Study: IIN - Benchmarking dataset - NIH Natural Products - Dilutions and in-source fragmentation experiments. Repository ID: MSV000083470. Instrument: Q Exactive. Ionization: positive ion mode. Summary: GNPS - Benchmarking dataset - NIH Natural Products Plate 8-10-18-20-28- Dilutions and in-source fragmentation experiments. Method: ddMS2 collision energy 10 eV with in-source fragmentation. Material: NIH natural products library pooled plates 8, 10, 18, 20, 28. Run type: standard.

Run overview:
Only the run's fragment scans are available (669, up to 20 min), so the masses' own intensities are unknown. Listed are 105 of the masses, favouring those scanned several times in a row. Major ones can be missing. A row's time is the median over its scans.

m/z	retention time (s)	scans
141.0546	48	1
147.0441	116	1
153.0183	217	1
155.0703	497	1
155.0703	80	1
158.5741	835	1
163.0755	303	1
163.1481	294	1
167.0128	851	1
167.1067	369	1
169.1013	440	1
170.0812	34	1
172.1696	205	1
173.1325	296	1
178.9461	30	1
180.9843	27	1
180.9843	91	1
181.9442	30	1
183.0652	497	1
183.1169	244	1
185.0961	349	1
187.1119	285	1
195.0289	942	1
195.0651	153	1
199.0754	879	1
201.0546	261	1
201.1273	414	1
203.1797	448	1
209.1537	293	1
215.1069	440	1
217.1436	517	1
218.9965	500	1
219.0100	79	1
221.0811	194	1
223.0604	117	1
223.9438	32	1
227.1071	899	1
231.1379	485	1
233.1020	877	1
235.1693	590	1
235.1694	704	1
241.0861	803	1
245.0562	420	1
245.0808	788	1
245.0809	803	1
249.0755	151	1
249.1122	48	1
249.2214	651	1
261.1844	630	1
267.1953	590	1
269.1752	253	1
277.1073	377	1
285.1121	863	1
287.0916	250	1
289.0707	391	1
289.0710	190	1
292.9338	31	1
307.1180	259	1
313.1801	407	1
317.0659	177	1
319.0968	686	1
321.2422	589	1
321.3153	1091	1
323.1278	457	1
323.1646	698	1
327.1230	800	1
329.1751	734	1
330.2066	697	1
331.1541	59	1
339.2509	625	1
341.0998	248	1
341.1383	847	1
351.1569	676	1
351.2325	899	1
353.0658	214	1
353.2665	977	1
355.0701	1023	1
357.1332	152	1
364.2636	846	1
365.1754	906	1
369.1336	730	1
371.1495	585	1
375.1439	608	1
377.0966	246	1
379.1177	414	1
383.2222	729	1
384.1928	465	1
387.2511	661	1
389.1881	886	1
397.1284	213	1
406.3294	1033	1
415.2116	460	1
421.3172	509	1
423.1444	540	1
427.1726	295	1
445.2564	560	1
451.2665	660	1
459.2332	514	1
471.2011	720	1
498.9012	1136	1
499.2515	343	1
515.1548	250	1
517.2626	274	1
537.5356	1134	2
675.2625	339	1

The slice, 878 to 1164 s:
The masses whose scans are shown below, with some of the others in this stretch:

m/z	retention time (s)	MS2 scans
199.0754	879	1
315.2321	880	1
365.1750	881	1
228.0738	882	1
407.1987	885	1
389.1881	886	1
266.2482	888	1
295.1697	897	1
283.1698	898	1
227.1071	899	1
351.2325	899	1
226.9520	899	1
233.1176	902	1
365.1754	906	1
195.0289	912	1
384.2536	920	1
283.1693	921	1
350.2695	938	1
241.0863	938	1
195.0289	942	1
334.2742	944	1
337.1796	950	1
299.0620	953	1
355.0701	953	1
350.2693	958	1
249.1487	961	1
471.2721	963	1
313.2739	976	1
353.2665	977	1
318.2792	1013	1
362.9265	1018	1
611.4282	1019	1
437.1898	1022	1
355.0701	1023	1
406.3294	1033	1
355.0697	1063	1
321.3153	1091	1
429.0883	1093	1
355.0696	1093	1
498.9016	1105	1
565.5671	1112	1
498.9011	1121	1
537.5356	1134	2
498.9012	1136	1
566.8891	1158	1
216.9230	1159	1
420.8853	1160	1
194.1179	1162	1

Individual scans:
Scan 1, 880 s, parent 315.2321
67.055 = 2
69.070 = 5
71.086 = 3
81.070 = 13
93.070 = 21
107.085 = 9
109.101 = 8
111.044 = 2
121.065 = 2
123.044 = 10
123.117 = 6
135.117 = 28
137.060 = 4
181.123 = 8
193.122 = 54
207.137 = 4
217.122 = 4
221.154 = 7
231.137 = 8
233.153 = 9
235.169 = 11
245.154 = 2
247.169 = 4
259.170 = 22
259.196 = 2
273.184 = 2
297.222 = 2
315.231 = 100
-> Likely formula C21H30O2 ([M+H]+, ion C21H31O2+).
Structure candidates for C21H30O2 [M+H]+, most likely first: 21% delta9-Tetrahydrocannabinol, CCCCCc1cc(O)c2c(c1)OC(C)(C)C1CCC(C)=CC21; 19% Cannabidiol, C=C(C)C1CCC(C)=CC1c1c(O)cc(CCCCC)cc1O; 4% Isotetrahydrocannabinol, C=C(C)C1CCC2(C)CC1c1c(O)cc(CCCCC)cc1O2; 4% C=C(C)C1CCC=C(C)C1c1c(O)cc(CCCCC)cc1O; 4% CC=CC1CCC(C)=CC1c1c(O)cc(CCCCC)cc1O; 48% something else
Peak formulas, by exact mass: 67.055 C5H7+; 69.070 C5H9+; 71.086 C5H11+; 81.070 C6H9+; 93.070 C7H9+; 107.085 C8H11+; 109.101 C8H13+; 111.044 C6H7O2+; 121.065 C8H9O+; 123.044 C7H7O2+; 123.117 C9H15+; 135.117 C10H15+; 137.060 C8H9O2+; 181.123 C11H17O2+; 193.122 C12H17O2+; 207.137 C13H19O2+; 217.122 C14H17O2+ (C7H14 lost); 221.154 C14H21O2+ (C7H10 lost); 231.137 C15H19O2+ (C6H12 lost); 233.153 C15H21O2+ (C6H10 lost); 235.169 C15H23O2+ (C6H8 lost); 245.154 C16H21O2+ (C5H10 lost); 247.169 C16H23O2+ (C5H8 lost); 259.170 C17H23O2+ (C4H8 lost); 273.184 C18H25O2+ (C3H6 lost); 297.222 C21H29O+ (H2O lost); 315.231 precursor

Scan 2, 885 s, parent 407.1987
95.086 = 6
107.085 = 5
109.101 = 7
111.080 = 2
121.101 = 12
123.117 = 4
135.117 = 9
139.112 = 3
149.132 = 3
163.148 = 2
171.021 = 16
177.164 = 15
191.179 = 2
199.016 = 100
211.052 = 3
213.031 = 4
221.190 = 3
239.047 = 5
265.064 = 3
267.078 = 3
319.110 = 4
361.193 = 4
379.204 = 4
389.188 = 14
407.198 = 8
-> Putatively Ilicicolin C (C23H31ClO4, [M+H]+): CC(=CCc1c(O)c(Cl)c(C)c(C=O)c1O)CCC1(C)C(C)CCC(=O)C1C.
Peak formulas, by exact mass: 95.086 C7H11+; 107.085 C8H11+; 109.101 C8H13+; 121.101 C9H13+; 123.117 C9H15+; 135.117 C10H15+; 149.132 C11H17+; 163.148 C12H19+; 171.021 C8H8ClO2+; 177.164 C13H21+; 191.179 C14H23+; 199.016 C9H8ClO3+ from *Cc1c(O)c(Cl)c(C)c(C=O)c1O; 211.052 C11H12ClO2+; 213.031 C10H10ClO3+; 221.190 C15H25O+ from *CC=C(C)CCC1(C)C(C)CCC(=O)C1C; 239.047 C12H12ClO3+ from *C(C)=CCc1c(O)c(Cl)c(C)c(C=O)c1O; 265.064 C14H14ClO3+; 319.110 C18H20ClO3+ (C5H12O lost); 361.193 C22H30ClO2+ (CH2O2 lost); 389.188 C23H30ClO3+ (H2O lost); 407.198 precursor

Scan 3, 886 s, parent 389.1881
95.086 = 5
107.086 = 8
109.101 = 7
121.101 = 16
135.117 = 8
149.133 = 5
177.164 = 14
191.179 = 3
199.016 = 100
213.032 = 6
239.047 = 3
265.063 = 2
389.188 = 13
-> Elutes with scan 2, and together they fit one molecule, C23H31ClO4, as [M+H]+ there and [M+H-H2O]+ here. The ion is then C23H30ClO3+.
Peak formulas, by exact mass: 95.086 C7H11+; 107.086 C8H11+; 109.101 C8H13+; 121.101 C9H13+; 135.117 C10H15+; 149.133 C11H17+; 177.164 C13H21+; 199.016 C9H8ClO3+; 213.032 C10H10ClO3+; 389.188 precursor

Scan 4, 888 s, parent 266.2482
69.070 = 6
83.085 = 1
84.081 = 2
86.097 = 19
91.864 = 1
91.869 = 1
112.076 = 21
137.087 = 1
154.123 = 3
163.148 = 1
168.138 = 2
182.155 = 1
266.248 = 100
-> The ion is C17H32NO+. Likely class: Piperidines.
Peak formulas, by exact mass: 69.070 C5H9+; 84.081 C5H10N+; 86.097 C5H12N+; 112.076 C6H10NO+; 154.123 C9H16NO+; 168.138 C10H18NO+ (C7H14 lost); 182.155 C11H20NO+ (C6H12 lost); 266.248 precursor

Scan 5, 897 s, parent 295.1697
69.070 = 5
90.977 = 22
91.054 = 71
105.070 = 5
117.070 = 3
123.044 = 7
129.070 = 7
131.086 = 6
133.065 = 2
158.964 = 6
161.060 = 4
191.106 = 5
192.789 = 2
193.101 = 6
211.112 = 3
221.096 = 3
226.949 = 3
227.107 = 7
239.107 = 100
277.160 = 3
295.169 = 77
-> The ion is C20H23O2+.
Peak formulas, by exact mass: 69.070 C5H9+; 91.054 C7H7+; 105.070 C8H9+; 123.044 C7H7O2+; 129.070 C10H9+; 131.086 C10H11+; 161.060 C10H9O2+; 191.106 C12H15O2+; 193.101 C15H13+; 227.107 C15H15O2+ (C5H8 lost); 239.107 C16H15O2+ (C4H8 lost); 295.169 precursor

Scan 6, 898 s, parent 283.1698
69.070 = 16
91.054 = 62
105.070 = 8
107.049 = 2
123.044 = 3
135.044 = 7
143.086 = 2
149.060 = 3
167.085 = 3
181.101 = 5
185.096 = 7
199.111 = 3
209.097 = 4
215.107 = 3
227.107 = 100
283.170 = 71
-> The ion is C19H23O2+. Likely class: Stilbenes.
Peak formulas, by exact mass: 69.070 C5H9+; 91.054 C7H7+; 105.070 C8H9+; 135.044 C8H7O2+; 181.101 C14H13+; 185.096 C13H13O+ (C6H10O lost); 227.107 C15H15O2+ (C4H8 lost); 283.170 precursor

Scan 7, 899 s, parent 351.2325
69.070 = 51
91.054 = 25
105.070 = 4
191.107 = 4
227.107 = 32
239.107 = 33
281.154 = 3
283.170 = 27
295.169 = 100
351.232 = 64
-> [M+H]+ of 2,4-bis(3-methylbut-2-enyl)-5-(2-phenylethyl)benzene-1,3-diol (C24H30O2); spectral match. CC(C)=CCc1c(O)cc(CCc2ccccc2)c(CC=C(C)C)c1O A positional isomer or stereoisomer could give the same spectrum.
Peak formulas, by exact mass: 69.070 C5H9+ from *CC=C(C)C; 91.054 C7H7+ benzyl/tropylium; 105.070 C8H9+ from *CCc1ccccc1; 191.107 C12H15O2+; 227.107 C15H15O2+; 239.107 C16H15O2+; 281.154 C19H21O2+ (C5H10 lost); 283.170 C19H23O2+ (C5H8 lost); 295.169 C20H23O2+ (C4H8 lost); 351.232 precursor

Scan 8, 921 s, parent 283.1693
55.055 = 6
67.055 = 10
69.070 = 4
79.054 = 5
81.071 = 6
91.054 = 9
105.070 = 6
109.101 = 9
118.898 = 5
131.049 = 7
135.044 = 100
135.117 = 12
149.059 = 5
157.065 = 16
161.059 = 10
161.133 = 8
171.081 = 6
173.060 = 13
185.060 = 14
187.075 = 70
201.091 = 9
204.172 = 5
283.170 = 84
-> The ion is C19H23O2+.
Structure candidates for C19H24O3 [M+H-H2O]+, most likely first: 9% CC12CCC3c4cc5c(cc4CCC3C1CCC2O)OCO5; 5% CC12CCC3c4ccc(O)c(C=O)c4CCC3C1CCC2O; 86% something else
Peak formulas, by exact mass: 55.055 C4H7+; 67.055 C5H7+; 69.070 C5H9+; 79.054 C6H7+; 81.071 C6H9+; 91.054 C7H7+; 105.070 C8H9+; 109.101 C8H13+; 131.049 C9H7O+; 135.044 C8H7O2+; 135.117 C10H15+; 149.059 C9H9O2+; 157.065 C11H9O+; 161.059 C10H9O2+; 161.133 C12H17+; 171.081 C12H11O+; 173.060 C11H9O2+; 185.060 C12H9O2+ (C7H14 lost); 187.075 C12H11O2+ (C7H12 lost); 201.091 C13H13O2+ (C6H10 lost); 283.170 precursor

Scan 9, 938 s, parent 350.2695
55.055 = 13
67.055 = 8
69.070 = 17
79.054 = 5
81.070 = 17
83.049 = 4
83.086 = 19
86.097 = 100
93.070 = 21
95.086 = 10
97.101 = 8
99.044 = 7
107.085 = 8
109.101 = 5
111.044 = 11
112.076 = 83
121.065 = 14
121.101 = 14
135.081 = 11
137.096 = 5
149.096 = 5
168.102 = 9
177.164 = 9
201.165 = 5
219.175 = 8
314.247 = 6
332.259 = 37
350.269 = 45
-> The ion is C21H36NO3+.
Peak formulas, by exact mass: 55.055 C4H7+; 67.055 C5H7+; 69.070 C5H9+; 79.054 C6H7+; 81.070 C6H9+; 83.049 C5H7O+; 83.086 C6H11+; 86.097 C5H12N+; 93.070 C7H9+; 95.086 C7H11+; 97.101 C7H13+; 99.044 C5H7O2+; 107.085 C8H11+; 109.101 C8H13+; 111.044 C6H7O2+; 112.076 C6H10NO+; 121.065 C8H9O+; 121.101 C9H13+; 135.081 C9H11O+; 137.096 C9H13O+; 149.096 C10H13O+; 168.102 C9H14NO2+; 177.164 C13H21+; 219.175 C15H23O+; 314.247 C21H32NO+ (2 H2O lost); 332.259 C21H34NO2+ (H2O lost); 350.269 precursor

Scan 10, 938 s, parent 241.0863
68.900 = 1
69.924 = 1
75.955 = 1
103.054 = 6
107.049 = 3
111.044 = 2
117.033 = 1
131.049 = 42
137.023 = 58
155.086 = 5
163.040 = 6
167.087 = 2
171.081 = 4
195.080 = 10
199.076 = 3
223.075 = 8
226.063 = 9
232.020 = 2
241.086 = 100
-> [M+H]+ of 7-Hydroxyflavanone (C15H12O3); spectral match. Oc1ccc2c(c1)OC(c1ccccc1)CC2=O The spectrum does not separate it from 2',4'-Dihydroxychalcone (O=C(C=Cc1ccccc1)c1ccc(O)cc1O).
Peak formulas, by exact mass: 103.054 C8H7+; 107.049 C7H7O+; 117.033 C8H5O+; 131.049 C9H7O+; 137.023 C7H5O3+; 155.086 C12H11+ (C3H2O3 lost); 163.040 C9H7O3+ (C6H6 lost); 171.081 C12H11O+ (C3H2O2 lost); 195.080 C14H11O+ (CH2O2 lost); 199.076 C13H11O2+ (C2H2O lost); 223.075 C15H11O2+ (H2O lost); 226.063 C14H10O3+•; 241.086 precursor

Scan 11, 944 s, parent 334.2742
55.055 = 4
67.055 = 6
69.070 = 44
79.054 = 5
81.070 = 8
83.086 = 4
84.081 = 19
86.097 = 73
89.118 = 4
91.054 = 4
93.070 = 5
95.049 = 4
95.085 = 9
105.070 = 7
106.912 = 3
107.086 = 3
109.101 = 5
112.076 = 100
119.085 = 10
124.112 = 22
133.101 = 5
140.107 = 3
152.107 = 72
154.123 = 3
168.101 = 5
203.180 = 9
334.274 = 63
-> The ion is C21H36NO2+.
Peak formulas, by exact mass: 55.055 C4H7+; 67.055 C5H7+; 69.070 C5H9+; 79.054 C6H7+; 81.070 C6H9+; 83.086 C6H11+; 84.081 C5H10N+; 86.097 C5H12N+; 91.054 C7H7+; 93.070 C7H9+; 95.085 C7H11+; 105.070 C8H9+; 109.101 C8H13+; 112.076 C6H10NO+; 119.085 C9H11+; 124.112 C8H14N+; 133.101 C10H13+; 152.107 C9H14NO+; 168.101 C9H14NO2+; 203.180 C15H23+; 334.274 precursor

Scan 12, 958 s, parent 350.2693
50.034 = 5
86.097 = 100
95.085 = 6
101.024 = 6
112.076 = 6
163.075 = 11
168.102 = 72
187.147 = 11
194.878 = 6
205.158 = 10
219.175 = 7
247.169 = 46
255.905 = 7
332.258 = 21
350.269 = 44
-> The ion is C21H36NO3+.
Peak formulas, by exact mass: 86.097 C5H12N+; 95.085 C7H11+; 101.024 C4H5O3+; 112.076 C6H10NO+; 163.075 C10H11O2+; 168.102 C9H14NO2+; 205.158 C14H21O+; 219.175 C15H23O+; 247.169 C16H23O2+; 332.258 C21H34NO2+ (H2O lost); 350.269 precursor

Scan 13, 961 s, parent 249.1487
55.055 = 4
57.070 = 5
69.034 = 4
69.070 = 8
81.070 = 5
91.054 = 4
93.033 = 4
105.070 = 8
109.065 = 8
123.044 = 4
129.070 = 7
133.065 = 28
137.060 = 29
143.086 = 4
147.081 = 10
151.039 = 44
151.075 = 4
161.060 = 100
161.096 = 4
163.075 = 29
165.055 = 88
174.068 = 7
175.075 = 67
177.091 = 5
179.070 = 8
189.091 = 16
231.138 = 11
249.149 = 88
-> The ion is C15H21O3+.
Peak formulas, by exact mass: 57.070 C4H9+; 69.034 C4H5O+; 69.070 C5H9+; 81.070 C6H9+; 105.070 C8H9+; 109.065 C7H9O+; 129.070 C10H9+; 133.065 C9H9O+; 137.060 C8H9O2+; 143.086 C11H11+; 147.081 C10H11O+; 151.039 C8H7O3+ (C7H14 lost); 161.060 C10H9O2+ (C5H12O lost); 161.096 C11H13O+ (C4H8O2 lost); 163.075 C10H11O2+ (C5H10O lost); 165.055 C9H9O3+ (C6H12 lost); 175.075 C11H11O2+ (C4H10O lost); 177.091 C11H13O2+ (C4H8O lost); 179.070 C10H11O3+ (C5H10 lost); 189.091 C12H13O2+ (C3H8O lost); 231.138 C15H19O2+ (H2O lost); 249.149 precursor

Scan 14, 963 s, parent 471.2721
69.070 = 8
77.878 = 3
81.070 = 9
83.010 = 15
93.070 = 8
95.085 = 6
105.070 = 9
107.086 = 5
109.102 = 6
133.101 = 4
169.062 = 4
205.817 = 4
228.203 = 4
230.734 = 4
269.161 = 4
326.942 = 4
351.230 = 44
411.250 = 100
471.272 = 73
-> Likely formula C26H40O6 ([M+Na]+, ion C26H40NaO6+).
Peak formulas, by exact mass: 69.070 C5H9+; 81.070 C6H9+; 83.010 C2H4NaO2+; 93.070 C7H9+; 95.085 C7H11+; 105.070 C8H9+; 107.086 C8H11+; 109.102 C8H13+; 133.101 C10H13+; 351.230 C22H32NaO2+; 411.250 C24H36NaO4+ (C2H4O2 lost); 471.272 precursor

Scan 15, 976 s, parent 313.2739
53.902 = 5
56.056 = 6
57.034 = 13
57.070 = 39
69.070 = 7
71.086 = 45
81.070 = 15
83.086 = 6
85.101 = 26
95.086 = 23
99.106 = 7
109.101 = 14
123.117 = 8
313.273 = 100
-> The ion is C19H37O3+. Likely class: Glycerolipids.
Peak formulas, by exact mass: 57.034 C3H5O+; 57.070 C4H9+; 69.070 C5H9+; 71.086 C5H11+; 81.070 C6H9+; 83.086 C6H11+; 85.101 C6H13+; 95.086 C7H11+; 109.101 C8H13+; 123.117 C9H15+; 313.273 precursor

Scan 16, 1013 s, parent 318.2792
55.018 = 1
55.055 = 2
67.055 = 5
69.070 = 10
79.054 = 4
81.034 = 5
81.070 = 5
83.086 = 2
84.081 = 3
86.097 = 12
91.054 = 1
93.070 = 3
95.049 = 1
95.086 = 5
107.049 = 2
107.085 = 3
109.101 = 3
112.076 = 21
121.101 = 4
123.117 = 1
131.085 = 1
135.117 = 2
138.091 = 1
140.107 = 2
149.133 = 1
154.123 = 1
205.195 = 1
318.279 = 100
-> The ion is C21H36NO+. Likely class: Piperidines.
Peak formulas, by exact mass: 55.018 C3H3O+; 55.055 C4H7+; 67.055 C5H7+; 69.070 C5H9+; 79.054 C6H7+; 81.034 C5H5O+; 81.070 C6H9+; 83.086 C6H11+; 84.081 C5H10N+; 86.097 C5H12N+; 93.070 C7H9+; 95.049 C6H7O+; 95.086 C7H11+; 107.049 C7H7O+; 107.085 C8H11+; 109.101 C8H13+; 112.076 C6H10NO+; 121.101 C9H13+; 123.117 C9H15+; 135.117 C10H15+; 138.091 C8H12NO+; 140.107 C8H14NO+; 154.123 C9H16NO+; 318.279 precursor

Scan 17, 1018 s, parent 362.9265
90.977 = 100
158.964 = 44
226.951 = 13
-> Likely salt cluster ion.

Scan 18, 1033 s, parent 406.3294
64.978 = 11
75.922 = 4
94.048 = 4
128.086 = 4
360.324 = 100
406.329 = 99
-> Best ion formula, uncertain: C23H45NNaO3+.
Structure candidates for C23H45NO3 [M+Na]+, most likely first: 6% 11-(dodecanoylamino)undecanoic acid, CCCCCCCCCCCC(=O)NCCCCCCCCCCC(=O)O; 4% Serinolamide A, CCCCCCCCCCCCCC=CCCC(=O)N(C)C(CO)COC; 90% something else
Peak formulas, by exact mass: 360.324 C22H43NNaO+ (CH2O2 lost); 406.329 precursor

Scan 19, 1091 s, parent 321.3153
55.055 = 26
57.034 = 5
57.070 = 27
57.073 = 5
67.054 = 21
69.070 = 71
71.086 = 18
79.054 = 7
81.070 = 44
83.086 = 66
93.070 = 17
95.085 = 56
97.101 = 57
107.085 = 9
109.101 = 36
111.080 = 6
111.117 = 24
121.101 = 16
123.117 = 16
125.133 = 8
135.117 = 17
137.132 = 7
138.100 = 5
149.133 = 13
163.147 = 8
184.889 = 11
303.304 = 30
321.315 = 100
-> The ion is C22H41O+. Likely class: Fatty Acyls.
Peak formulas, by exact mass: 55.055 C4H7+; 57.034 C3H5O+; 57.070 C4H9+; 67.054 C5H7+; 69.070 C5H9+; 71.086 C5H11+; 79.054 C6H7+; 81.070 C6H9+; 83.086 C6H11+; 93.070 C7H9+; 95.085 C7H11+; 97.101 C7H13+; 107.085 C8H11+; 109.101 C8H13+; 111.080 C7H11O+; 111.117 C8H15+; 121.101 C9H13+; 123.117 C9H15+; 125.133 C9H17+; 135.117 C10H15+; 137.132 C10H17+; 149.133 C11H17+; 303.304 C22H39+ (H2O lost); 321.315 precursor

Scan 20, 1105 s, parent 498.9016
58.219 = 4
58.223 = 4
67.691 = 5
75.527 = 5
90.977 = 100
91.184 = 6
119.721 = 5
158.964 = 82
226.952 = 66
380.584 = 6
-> Likely salt cluster ion.

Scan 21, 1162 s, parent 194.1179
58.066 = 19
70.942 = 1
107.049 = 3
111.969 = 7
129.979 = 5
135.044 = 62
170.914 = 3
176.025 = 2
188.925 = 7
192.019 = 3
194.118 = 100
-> Best ion formula, uncertain: C11H16NO2+. The call may need more than this one scan.
Structure candidates for C11H16NO2 [M]+, most likely first: 41% (4-carboxyphenyl)methyl-trimethylazanium, C[N+](C)(C)Cc1ccc(C(=O)O)cc1; 4% (3-carboxyphenyl)methyl-trimethylazanium, C[N+](C)(C)Cc1cccc(C(=O)O)c1; 55% something else
Peak formulas, by exact mass: 58.066 C3H8N+; 107.049 C7H7O+ (C4H9NO lost); 135.044 C8H7O2+ (C3H9N lost); 194.118 precursor

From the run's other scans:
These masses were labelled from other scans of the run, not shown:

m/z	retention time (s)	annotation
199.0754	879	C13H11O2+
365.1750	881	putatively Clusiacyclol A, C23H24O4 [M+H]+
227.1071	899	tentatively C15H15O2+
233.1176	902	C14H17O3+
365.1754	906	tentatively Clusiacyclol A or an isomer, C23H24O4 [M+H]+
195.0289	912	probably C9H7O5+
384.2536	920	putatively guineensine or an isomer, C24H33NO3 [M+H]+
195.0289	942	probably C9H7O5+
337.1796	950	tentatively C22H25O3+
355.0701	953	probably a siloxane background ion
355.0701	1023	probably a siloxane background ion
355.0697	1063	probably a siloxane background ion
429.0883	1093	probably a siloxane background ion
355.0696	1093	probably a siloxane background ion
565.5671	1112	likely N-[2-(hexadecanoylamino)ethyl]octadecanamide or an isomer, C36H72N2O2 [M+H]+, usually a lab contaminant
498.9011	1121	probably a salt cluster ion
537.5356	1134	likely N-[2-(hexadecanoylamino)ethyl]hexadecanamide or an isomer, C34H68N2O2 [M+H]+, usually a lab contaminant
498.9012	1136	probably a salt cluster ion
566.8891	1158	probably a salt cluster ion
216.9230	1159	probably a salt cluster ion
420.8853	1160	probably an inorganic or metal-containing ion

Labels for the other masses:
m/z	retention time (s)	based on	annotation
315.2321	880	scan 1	probably C21H30O2 [M+H]+
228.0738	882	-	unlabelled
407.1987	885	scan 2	putatively Ilicicolin C, C23H31ClO4 [M+H]+
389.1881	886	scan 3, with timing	probably [M+H-H2O]+ of the molecule that gives 407.1987 (putatively Ilicicolin C)
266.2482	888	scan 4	C17H32NO+
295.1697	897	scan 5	C20H23O2+
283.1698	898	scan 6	C19H23O2+
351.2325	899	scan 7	putatively 2,4-bis(3-methylbut-2-enyl)-5-(2-phenylethyl)benzene-1,3-diol, C24H30O2 [M+H]+
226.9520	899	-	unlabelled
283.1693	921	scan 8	C19H23O2+
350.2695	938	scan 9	C21H36NO3+
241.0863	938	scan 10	putatively 7-Hydroxyflavanone or an isomer, C15H12O3 [M+H]+
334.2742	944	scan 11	C21H36NO2+
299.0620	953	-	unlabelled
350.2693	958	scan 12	C21H36NO3+
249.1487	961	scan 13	C15H21O3+
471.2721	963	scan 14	probably C26H40O6 [M+Na]+
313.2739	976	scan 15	C19H37O3+
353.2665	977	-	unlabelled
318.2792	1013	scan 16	C21H36NO+
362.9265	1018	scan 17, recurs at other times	probably a salt cluster ion (perhaps background, or a peak's tail)
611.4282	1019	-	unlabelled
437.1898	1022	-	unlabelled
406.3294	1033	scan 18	tentatively C23H45NNaO3+
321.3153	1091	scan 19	C22H41O+
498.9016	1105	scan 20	probably a salt cluster ion
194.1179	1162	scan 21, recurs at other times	tentatively C11H16NO2+ (perhaps background, or a peak's tail)

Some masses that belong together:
- At 885 s, 2 masses probably come from one molecule, putatively Ilicicolin C (C23H31ClO4): 407.1987 [M+H]+ and 389.1881 [M+H-H2O]+.